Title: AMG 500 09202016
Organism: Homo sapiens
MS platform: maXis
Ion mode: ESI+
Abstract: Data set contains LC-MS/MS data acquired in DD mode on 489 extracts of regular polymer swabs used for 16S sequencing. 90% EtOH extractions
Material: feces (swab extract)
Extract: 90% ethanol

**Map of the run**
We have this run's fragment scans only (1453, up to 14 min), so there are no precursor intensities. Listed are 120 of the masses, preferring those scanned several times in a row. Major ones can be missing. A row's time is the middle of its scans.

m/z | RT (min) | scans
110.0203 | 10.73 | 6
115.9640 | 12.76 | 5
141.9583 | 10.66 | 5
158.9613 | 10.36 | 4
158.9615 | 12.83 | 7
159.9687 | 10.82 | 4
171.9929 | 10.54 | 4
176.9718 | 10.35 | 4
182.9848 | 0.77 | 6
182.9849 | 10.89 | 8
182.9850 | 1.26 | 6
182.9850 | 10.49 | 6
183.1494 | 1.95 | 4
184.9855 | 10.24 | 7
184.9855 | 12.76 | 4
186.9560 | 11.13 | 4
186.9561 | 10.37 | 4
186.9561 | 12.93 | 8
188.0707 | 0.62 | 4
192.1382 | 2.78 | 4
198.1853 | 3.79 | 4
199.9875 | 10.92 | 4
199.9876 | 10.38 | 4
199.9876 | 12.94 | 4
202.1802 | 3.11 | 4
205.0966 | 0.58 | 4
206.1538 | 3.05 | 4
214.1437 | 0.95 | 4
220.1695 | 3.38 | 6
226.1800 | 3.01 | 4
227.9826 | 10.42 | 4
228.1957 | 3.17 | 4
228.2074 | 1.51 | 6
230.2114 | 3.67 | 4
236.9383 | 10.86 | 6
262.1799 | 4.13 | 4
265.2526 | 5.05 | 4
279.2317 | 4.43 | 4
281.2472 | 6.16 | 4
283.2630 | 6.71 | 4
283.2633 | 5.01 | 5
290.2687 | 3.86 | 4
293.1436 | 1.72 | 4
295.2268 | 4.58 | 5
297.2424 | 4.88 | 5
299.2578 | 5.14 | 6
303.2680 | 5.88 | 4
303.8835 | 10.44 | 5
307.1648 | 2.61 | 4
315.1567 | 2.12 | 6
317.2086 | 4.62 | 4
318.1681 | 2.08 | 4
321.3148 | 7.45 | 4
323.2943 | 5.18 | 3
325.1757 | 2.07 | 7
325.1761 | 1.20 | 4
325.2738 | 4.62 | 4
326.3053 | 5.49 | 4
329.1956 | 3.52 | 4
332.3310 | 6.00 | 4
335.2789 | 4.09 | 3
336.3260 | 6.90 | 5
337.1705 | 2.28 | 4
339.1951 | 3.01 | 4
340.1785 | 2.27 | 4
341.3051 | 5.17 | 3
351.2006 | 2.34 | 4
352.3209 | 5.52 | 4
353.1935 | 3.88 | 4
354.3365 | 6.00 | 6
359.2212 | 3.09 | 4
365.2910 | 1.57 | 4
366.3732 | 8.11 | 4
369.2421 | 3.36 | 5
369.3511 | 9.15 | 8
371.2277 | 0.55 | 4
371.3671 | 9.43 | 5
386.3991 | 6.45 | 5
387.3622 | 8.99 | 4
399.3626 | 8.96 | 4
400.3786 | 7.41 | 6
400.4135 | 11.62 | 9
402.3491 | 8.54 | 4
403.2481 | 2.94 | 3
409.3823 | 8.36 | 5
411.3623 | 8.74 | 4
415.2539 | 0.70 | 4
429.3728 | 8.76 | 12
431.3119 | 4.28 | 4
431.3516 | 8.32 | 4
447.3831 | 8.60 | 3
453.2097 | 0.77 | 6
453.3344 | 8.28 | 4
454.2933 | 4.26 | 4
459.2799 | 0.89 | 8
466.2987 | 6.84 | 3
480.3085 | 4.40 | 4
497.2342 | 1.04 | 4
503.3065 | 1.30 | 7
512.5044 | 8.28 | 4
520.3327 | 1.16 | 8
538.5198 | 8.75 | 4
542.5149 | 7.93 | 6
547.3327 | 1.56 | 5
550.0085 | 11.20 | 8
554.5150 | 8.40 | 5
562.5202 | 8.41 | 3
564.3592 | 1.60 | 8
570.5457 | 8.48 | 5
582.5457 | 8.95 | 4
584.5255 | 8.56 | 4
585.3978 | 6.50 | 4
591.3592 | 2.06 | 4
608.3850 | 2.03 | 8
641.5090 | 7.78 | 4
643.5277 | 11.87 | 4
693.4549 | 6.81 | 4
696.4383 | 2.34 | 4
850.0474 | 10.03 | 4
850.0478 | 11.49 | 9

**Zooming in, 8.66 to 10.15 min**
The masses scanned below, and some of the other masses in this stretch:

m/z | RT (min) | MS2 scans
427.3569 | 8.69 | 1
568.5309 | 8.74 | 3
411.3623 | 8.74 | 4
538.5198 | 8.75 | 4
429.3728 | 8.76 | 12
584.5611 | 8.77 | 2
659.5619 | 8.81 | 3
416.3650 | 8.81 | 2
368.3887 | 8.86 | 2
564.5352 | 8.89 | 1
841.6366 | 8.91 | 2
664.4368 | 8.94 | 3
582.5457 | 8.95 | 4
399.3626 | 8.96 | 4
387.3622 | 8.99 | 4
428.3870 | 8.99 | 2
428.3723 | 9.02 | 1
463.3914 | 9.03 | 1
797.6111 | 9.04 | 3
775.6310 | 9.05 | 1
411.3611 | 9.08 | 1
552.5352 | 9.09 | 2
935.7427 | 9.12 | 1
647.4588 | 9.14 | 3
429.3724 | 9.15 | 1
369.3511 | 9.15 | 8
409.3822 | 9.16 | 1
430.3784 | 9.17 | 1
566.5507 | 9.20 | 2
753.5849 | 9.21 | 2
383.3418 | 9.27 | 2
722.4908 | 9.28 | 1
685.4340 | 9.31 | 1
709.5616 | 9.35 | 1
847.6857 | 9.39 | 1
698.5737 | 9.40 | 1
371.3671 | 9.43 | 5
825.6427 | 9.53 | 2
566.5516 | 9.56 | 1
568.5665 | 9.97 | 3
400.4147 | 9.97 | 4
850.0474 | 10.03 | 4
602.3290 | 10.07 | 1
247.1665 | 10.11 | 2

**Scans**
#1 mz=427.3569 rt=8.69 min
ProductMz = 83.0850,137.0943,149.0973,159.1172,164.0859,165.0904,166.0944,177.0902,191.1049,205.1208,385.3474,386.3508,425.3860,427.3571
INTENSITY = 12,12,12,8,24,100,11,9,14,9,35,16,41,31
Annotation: Best ion formula, uncertain: C29H47O2+. A better scan would help confirm this.
Chance of each structure for C29H46O2 [M+H]+: 8% CC(C)=CCCC(C)=CCCC(C)CCCC1(C)CCc2c(C)c(O)c(C)c(C)c2O1 | 4% Cc1c(C)c2c(c(C)c1O)CCC(C)(CCCC(C)CC=CC(C)C=CCC(C)C)O2 | 3% C=CC(C(C)CCC=C(C)CCCC(C)C)C1(C)CCc2c(C)c(O)c(C)c(C)c2O1 | 85% other
Annotated peaks: 83.0850 = C6H11+ | 159.1172 = C12H15+ | 165.0904 = C10H13O2+ | 177.0902 = C11H13O2+ | 385.3474 = C27H45O+ loss of C2H2O | 427.3571 = precursor

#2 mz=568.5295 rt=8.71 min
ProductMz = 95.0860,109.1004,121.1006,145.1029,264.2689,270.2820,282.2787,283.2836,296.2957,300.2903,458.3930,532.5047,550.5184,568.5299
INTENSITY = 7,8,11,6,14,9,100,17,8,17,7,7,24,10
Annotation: C35H70NO4+; most likely C35H69NO4 as [M+H]+. No structure assigned.
Annotated peaks: 95.0860 = C7H11+ | 109.1004 = C8H13+ | 121.1006 = C9H13+ | 264.2689 = C18H34N+ | 282.2787 = C18H36NO+ | 296.2957 = C19H38NO+ | 300.2903 = C18H38NO2+ | 550.5184 = C35H68NO3+ loss of H2O | 568.5299 = precursor

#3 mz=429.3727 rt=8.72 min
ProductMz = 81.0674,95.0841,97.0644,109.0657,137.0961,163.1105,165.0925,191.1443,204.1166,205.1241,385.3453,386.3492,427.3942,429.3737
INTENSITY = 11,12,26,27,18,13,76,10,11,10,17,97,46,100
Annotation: Composition C29H49O2+; not identified further. A better scan would help confirm this.

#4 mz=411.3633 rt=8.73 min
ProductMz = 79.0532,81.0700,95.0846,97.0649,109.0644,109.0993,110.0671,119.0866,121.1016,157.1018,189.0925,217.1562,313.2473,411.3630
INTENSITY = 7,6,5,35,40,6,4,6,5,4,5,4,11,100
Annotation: Best ion formula, uncertain: C29H47O+. A better scan would help confirm this.
Chance of each structure for C29H46O [M+H]+: 13% Stigmasta-4,22-dien-3-one, CCC(C=CC(C)C1CCC2C3CCC4=CC(=O)CCC4(C)C3CCC12C)C(C)C | 6% C=C(CCC(C)C1CCC2C3CCC4=CC(=O)CCC4(C)C3CCC12C)C(C)(C)C | 3% C=C(CCC(C)C1CCC2C3CCC4=CC(=O)CCC4(C)C3CCC12C)C(C)CC | 3% C=C(C)C(C)(C)CCC(C)C1CCC2C3CCC4=CC(=O)CCC4(C)C3CCC12C | 75% other
Annotated peaks: 81.0700 = C6H9+ | 95.0846 = C7H11+ | 97.0649 = C6H9O+ | 109.0644 = C7H9O+ | 121.1016 = C9H13+ | 157.1018 = C12H13+ | 411.3630 = precursor

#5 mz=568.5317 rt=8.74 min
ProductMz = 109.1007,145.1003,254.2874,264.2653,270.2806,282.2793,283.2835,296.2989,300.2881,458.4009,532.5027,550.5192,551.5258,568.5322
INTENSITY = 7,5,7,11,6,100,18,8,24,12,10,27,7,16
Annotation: Formula candidates: C35H70NO4+, score 0.82. The first would be C35H69NO4 as [M+H]+. Assuming C35H70NO4+: fragments: 550.5192 C35H68NO3+, 282.2793 C18H36NO+, 145.1003 C11H13+, 109.1007 C8H13+. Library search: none.

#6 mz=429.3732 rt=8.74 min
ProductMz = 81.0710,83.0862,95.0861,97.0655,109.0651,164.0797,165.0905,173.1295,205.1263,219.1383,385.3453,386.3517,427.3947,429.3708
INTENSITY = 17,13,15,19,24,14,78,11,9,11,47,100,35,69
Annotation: Composition C29H49O2+; not identified further. A better scan would help confirm this.
Annotated peaks: 83.0862 = C6H11+ | 95.0861 = C7H11+ | 97.0655 = C6H9O+ | 109.0651 = C7H9O+ | 165.0905 = C10H13O2+ | 219.1383 = C14H19O2+ | 385.3453 = C27H45O+ loss of C2H4O | 429.3708 = precursor

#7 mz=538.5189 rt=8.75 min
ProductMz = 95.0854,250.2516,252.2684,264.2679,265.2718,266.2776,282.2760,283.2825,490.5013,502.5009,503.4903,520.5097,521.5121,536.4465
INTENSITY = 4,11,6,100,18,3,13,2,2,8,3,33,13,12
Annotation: C34H68NO3+; most likely C34H67NO3 as [M+H]+. No structure assigned. A better scan would help confirm this.
Annotated peaks: 252.2684 = C17H34N+ | 264.2679 = C18H34N+ | 520.5097 = C34H66NO2+ loss of H2O

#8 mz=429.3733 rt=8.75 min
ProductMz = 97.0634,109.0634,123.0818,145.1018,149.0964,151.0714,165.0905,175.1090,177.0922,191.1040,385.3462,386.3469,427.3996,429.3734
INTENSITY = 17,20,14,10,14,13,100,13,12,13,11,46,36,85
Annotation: Composition C29H49O2+; not identified further.

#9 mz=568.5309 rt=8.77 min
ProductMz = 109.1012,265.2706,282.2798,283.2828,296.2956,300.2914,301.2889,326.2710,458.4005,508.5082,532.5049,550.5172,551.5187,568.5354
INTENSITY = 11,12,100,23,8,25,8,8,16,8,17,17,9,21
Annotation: C35H70NO4+; most likely C35H69NO4 as [M+H]+. No structure assigned.
Annotated peaks: 109.1012 = C8H13+ | 282.2798 = C18H36NO+ | 296.2956 = C19H38NO+ | 301.2889 = C22H37+ | 508.5082 = C33H66NO2+ loss of C2H4O2 | 550.5172 = C35H68NO3+ loss of H2O | 568.5354 = precursor

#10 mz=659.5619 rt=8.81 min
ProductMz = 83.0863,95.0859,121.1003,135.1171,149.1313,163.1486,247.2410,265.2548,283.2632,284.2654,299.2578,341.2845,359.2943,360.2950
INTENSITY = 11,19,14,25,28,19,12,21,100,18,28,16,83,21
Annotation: C42H75O5+; most likely C42H74O5 as [M+H]+. No structure assigned.
Annotated peaks: 83.0863 = C6H11+ | 95.0859 = C7H11+ | 121.1003 = C9H13+ | 135.1171 = C10H15+ | 163.1486 = C12H19+ | 247.2410 = C18H31+ | 283.2632 = C18H35O2+ | 299.2578 = C18H35O3+ | 341.2845 = C24H37O+ | 359.2943 = C24H39O2+

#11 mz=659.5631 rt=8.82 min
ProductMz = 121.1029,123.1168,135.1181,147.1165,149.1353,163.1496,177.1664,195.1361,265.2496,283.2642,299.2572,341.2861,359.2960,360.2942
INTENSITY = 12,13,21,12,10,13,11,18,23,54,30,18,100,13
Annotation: C42H75O5+; most likely C42H74O5 as [M+H]+. No structure assigned. A better scan would help confirm this.
Annotated peaks: 123.1168 = C9H15+ | 147.1165 = C11H15+ | 283.2642 = C18H35O2+ | 299.2572 = C18H35O3+ | 359.2960 = C24H39O2+

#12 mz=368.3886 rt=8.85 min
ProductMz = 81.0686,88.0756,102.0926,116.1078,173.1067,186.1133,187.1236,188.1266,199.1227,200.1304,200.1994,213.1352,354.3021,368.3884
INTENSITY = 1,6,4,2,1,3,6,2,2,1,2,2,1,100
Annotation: Best ion formula, uncertain: C24H50NO+.

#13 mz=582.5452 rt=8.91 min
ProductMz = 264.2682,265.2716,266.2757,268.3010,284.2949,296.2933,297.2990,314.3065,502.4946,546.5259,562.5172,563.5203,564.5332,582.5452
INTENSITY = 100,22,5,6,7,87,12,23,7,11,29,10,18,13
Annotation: [M+H]+ of Cer 36:1;O3, C36H71NO4.

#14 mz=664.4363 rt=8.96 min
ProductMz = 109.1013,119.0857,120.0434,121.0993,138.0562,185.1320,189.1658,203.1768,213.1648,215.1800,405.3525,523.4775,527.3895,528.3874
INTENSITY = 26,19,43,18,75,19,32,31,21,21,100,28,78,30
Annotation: Tentatively Zucchini factor B, CC1(COC(=O)c2ccccc2)CCC2(C)CCC3(C)C4=CCC5C(C)(CCC(OC(=O)c6ccc(N)cc6)C5(C)C)C4=CCC3(C)C2C1 or a related isomer (C44H57NO4, [M+H]+). A better scan would help confirm this.
Chance of each structure: 32% Zucchini factor B, CC1(COC(=O)c2ccccc2)CCC2(C)CCC3(C)C4=CCC5C(C)(CCC(OC(=O)c6ccc(N)cc6)C5(C)C)C4=CCC3(C)C2C1 as [M+H]+ | 3% 7-Epizucchini factor A, CC1(COC(=O)c2ccccc2)CCC2(C)CCC3(C)C4=C(CCC3(C)C2C1)C1(C)CCC(OC(=O)c2ccc(N)cc2)C(C)(C)C1CC4O as [M+H-H2O]+ | 65% other
Annotated peaks: 109.1013 = C8H13+ | 119.0857 = C9H11+ | 120.0434 = C7H6NO+ | 185.1320 = C14H17+ | 215.1800 = C16H23+ | 405.3525 = C30H45+ | 527.3895 = C37H51O2+

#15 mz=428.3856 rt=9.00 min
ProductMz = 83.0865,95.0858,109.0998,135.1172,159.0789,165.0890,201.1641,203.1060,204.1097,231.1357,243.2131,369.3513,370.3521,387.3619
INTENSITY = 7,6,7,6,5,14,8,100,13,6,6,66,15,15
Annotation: By mass alone: 135.1172 C10H15+, 95.0858 C7H11+. Formula: undetermined. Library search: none.

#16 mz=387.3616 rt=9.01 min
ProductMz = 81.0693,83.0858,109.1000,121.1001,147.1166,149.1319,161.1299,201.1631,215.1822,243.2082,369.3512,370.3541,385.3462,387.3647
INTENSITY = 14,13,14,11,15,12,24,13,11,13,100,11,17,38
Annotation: Likely Cholesterol, CC(C)CCCC(C)C1CCC2C3CC=C4CC(O)CCC4(C)C3CCC12C or a close isomer (C27H46O, [M+H]+). Likely class: Steroids and steroid derivatives.
Chance of each structure for C27H46O [M+H]+: 14% Cholesterol, CC(C)CCCC(C)C1CCC2C3CC=C4CC(O)CCC4(C)C3CCC12C | 6% CC(C)CCCC(C)CC1CCC2C1CCC1C2CC=C2CC(O)CCC21C | 5% CC(C)CCCC(C)C1CC2C3CC=C4CC(O)CCC4(C)C3CCC2(C)C1 | 4% CC(CCC(C)(C)C)C1CCC2C3CC=C4CC(O)CCC4(C)C3CCC12C | 4% CCCCCCC(C)C1CCC2C3CC=C4CC(O)CCC4(C)C3CCC12C | 67% other
Annotated peaks: 81.0693 = C6H9+ | 83.0858 = C6H11+ | 147.1166 = C11H15+ | 149.1319 = C11H17+ | 201.1631 = C15H21+ | 369.3512 = C27H45+ loss of H2O | 387.3647 = precursor

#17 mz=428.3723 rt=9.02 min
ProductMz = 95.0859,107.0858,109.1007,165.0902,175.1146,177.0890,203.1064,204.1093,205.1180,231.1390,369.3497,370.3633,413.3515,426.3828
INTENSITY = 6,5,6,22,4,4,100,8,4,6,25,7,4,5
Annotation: By mass alone: 109.1007 C8H13+, 95.0859 C7H11+. Formula candidates: C25H50NO4+, score 0.45. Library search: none.

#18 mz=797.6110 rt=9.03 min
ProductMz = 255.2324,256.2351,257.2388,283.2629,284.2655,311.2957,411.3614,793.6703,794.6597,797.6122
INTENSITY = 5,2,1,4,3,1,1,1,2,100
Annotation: Tentatively CCCCCCCCCCCCCCCCCC(=O)OCCOCCOCCOCCOCCOCCOCCOC(=O)CCCCCCCCCCC or a related isomer (C44H86O10, [M+Na]+). This ion alone may not settle the call.
Annotated peaks: 255.2324 = C16H31O2+ | 283.2629 = C18H35O2+ | 311.2957 = C20H39O2+ | 797.6122 = precursor

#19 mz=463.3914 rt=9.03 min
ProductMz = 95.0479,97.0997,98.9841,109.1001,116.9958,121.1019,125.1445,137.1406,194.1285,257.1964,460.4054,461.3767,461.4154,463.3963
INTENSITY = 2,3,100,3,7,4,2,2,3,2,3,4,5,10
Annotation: Best ion formula, uncertain: C26H56O4P+.
Annotated peaks: 98.9841 = H4O4P+ | 463.3963 = precursor

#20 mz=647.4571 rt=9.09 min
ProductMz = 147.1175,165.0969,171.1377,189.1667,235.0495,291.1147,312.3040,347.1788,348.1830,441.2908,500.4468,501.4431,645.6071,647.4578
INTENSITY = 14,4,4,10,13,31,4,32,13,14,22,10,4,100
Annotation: Best ion formula, uncertain: C42H64O3P+.
Chance of each structure for C42H63O3P [M+H]+: 22% Irgafos 168, CC(C)(C)c1ccc(OP(Oc2ccc(C(C)(C)C)cc2C(C)(C)C)Oc2ccc(C(C)(C)C)cc2C(C)(C)C)c(C(C)(C)C)c1 | 78% other
Annotated peaks: 147.1175 = C11H15+ | 291.1147 = C16H20O3P+ | 347.1788 = C27H23+ | 647.4578 = precursor

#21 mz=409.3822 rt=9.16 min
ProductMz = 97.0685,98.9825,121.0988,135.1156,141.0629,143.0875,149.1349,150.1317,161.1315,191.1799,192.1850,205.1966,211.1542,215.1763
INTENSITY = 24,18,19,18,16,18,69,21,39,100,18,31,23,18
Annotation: Best ion formula, uncertain: C30H49+. Some main peaks are unassigned, so the spectrum may be mixed.

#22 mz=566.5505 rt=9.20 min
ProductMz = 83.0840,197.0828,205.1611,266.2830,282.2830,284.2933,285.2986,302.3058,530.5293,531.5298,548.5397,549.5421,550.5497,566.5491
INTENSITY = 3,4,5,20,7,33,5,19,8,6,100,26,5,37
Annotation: C36H72NO3+; most likely C36H71NO3 as [M+H]+. No structure assigned. A better scan would help confirm this.
Annotated peaks: 302.3058 = C18H40NO2+ | 530.5293 = C36H68NO+ loss of 2 H2O | 548.5397 = C36H70NO2+ loss of H2O | 566.5491 = precursor

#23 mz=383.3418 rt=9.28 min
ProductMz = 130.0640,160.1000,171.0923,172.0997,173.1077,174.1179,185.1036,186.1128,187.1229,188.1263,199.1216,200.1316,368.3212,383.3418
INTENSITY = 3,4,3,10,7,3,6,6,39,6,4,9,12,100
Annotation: Best ion formula, uncertain: C26H43N2+.
Annotated peaks: 171.0923 = C11H11N2+ | 172.0997 = C11H12N2+• | 173.1077 = C11H13N2+ | 187.1229 = C12H15N2+ | 200.1316 = C13H16N2+• | 383.3418 = precursor

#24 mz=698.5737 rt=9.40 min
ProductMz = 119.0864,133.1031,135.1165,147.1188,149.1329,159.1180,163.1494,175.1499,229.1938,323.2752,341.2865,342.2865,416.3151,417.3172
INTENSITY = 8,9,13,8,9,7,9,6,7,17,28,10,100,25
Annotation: Best ion formula, uncertain: C44H76NO5+. A better scan would help confirm this.
Chance of each structure for C44H75NO5 [M+H]+: 25% CCCCCCCCC=CCCCCCCCC(=O)OC1CCC2(C)C(CCC3C2CCC2(C)C(C(C)CCC(=O)NCC(=O)O)CCC32)C1 | 75% other
Annotated peaks: 119.0864 = C9H11+ | 135.1165 = C10H15+ | 149.1329 = C11H17+ | 416.3151 = C26H42NO3+

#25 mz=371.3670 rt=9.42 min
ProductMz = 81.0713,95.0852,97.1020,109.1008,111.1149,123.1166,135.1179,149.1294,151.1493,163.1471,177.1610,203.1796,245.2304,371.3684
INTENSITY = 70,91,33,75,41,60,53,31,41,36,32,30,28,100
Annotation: Composition C27H47+; not identified further. A better scan would help confirm this.

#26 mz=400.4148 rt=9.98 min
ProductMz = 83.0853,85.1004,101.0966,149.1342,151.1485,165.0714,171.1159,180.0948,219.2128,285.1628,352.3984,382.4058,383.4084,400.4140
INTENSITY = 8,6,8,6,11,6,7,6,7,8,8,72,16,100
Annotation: C25H54NO2+; most likely C25H53NO2 as [M+H]+. No structure assigned.
Annotated peaks: 83.0853 = C6H11+ | 85.1004 = C6H13+ | 101.0966 = C6H13O+ | 151.1485 = C11H19+ | 382.4058 = C25H52NO+ loss of H2O | 400.4140 = precursor

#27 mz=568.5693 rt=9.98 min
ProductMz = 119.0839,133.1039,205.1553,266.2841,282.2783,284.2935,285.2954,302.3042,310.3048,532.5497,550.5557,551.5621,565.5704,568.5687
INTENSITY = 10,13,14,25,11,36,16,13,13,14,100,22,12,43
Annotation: Precursor loses 2 H2O to 532.5497. Formula: undetermined. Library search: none.

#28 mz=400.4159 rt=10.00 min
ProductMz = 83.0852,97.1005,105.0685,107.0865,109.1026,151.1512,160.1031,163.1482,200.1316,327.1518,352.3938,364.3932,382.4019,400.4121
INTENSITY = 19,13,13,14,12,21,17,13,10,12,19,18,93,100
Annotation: By mass alone: 163.1482 C12H19+, 97.1005 C7H13+, 83.0852 C6H11+. Formula: undetermined. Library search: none.

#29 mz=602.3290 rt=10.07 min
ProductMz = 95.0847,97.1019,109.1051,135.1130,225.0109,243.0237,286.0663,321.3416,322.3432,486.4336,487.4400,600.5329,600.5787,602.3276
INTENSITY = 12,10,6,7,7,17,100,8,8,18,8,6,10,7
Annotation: By mass alone: 135.1130 C5H15N2O2+. Formula: undetermined. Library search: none.

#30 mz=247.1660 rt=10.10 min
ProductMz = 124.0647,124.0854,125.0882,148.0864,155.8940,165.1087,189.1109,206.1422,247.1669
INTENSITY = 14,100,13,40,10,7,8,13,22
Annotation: Composition C12H19N6+; not identified further. A better scan would help confirm this.

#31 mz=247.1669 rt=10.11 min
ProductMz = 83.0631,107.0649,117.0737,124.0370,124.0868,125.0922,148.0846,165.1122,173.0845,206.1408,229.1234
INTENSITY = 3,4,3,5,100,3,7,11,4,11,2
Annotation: Composition C12H19N6+; not identified further. A better scan would help confirm this.
Annotated peaks: 124.0868 = C6H10N3+ | 206.1408 = C10H16N5+ loss of C2H3N

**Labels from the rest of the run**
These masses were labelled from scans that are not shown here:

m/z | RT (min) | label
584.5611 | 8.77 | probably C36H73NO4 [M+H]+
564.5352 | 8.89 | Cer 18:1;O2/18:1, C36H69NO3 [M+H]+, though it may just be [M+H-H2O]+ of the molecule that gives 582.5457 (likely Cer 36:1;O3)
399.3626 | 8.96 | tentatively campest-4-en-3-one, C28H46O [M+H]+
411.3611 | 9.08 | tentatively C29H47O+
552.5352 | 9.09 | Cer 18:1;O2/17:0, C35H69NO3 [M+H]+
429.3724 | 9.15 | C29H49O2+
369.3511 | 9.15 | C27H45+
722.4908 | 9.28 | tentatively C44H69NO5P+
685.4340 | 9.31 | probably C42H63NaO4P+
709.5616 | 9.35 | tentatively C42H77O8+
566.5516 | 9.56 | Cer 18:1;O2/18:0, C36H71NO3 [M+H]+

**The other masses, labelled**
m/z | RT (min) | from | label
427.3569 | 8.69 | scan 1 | tentatively C29H47O2+
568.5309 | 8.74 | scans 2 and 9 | probably C35H69NO4 [M+H]+
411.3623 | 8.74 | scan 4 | tentatively C29H47O+
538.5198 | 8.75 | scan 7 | probably C34H67NO3 [M+H]+
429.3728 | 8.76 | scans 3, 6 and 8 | probably C29H49O2+
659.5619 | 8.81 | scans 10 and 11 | probably C42H74O5 [M+H]+
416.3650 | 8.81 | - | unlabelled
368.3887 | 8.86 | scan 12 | tentatively C24H50NO+
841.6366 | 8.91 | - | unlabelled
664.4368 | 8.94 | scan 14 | tentatively Zucchini factor B or an isomer, C44H57NO4 [M+H]+
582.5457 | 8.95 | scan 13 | likely Cer 36:1;O3, C36H71NO4 [M+H]+
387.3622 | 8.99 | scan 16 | likely Cholesterol or an isomer, C27H46O [M+H]+
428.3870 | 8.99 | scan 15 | unlabelled
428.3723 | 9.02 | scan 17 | unlabelled
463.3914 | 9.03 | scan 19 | tentatively C26H56O4P+
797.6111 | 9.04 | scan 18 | tentatively CCCCCCCCCCCCCCCCCC(=O)OCCOCCOCCOCCOCCOCCOCCOC(=O)CCCCCCCCCCC or an isomer, C44H86O10 [M+Na]+, usually a lab contaminant
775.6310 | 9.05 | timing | probably [M+H]+ of the molecule that gives 797.6111 (C44H86O10), usually a lab contaminant
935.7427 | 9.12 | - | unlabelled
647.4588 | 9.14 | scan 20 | tentatively C42H64O3P+
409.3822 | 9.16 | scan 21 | tentatively C30H49+ (the spectrum may be mixed)
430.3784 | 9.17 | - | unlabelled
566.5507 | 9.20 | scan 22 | probably C36H71NO3 [M+H]+
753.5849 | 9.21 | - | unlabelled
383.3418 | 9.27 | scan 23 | tentatively C26H43N2+
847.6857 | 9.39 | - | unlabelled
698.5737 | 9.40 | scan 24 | tentatively C44H76NO5+
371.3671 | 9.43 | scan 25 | probably C27H47+
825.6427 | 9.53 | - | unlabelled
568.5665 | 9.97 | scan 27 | unlabelled
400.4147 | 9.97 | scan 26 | probably C25H53NO2 [M+H]+
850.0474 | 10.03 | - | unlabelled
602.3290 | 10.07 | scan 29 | unlabelled
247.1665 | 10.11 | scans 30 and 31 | probably C12H19N6+

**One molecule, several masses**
- At 9.04 min, 2 masses probably come from one molecule, tentatively CCCCCCCCCCCCCCCCCC(=O)OCCOCCOCCOCCOCCOCCOCCOC(=O)CCCCCCCCCCC or an isomer (C44H86O10), usually a lab contaminant: 797.6111 [M+Na]+ and 775.6310 [M+H]+.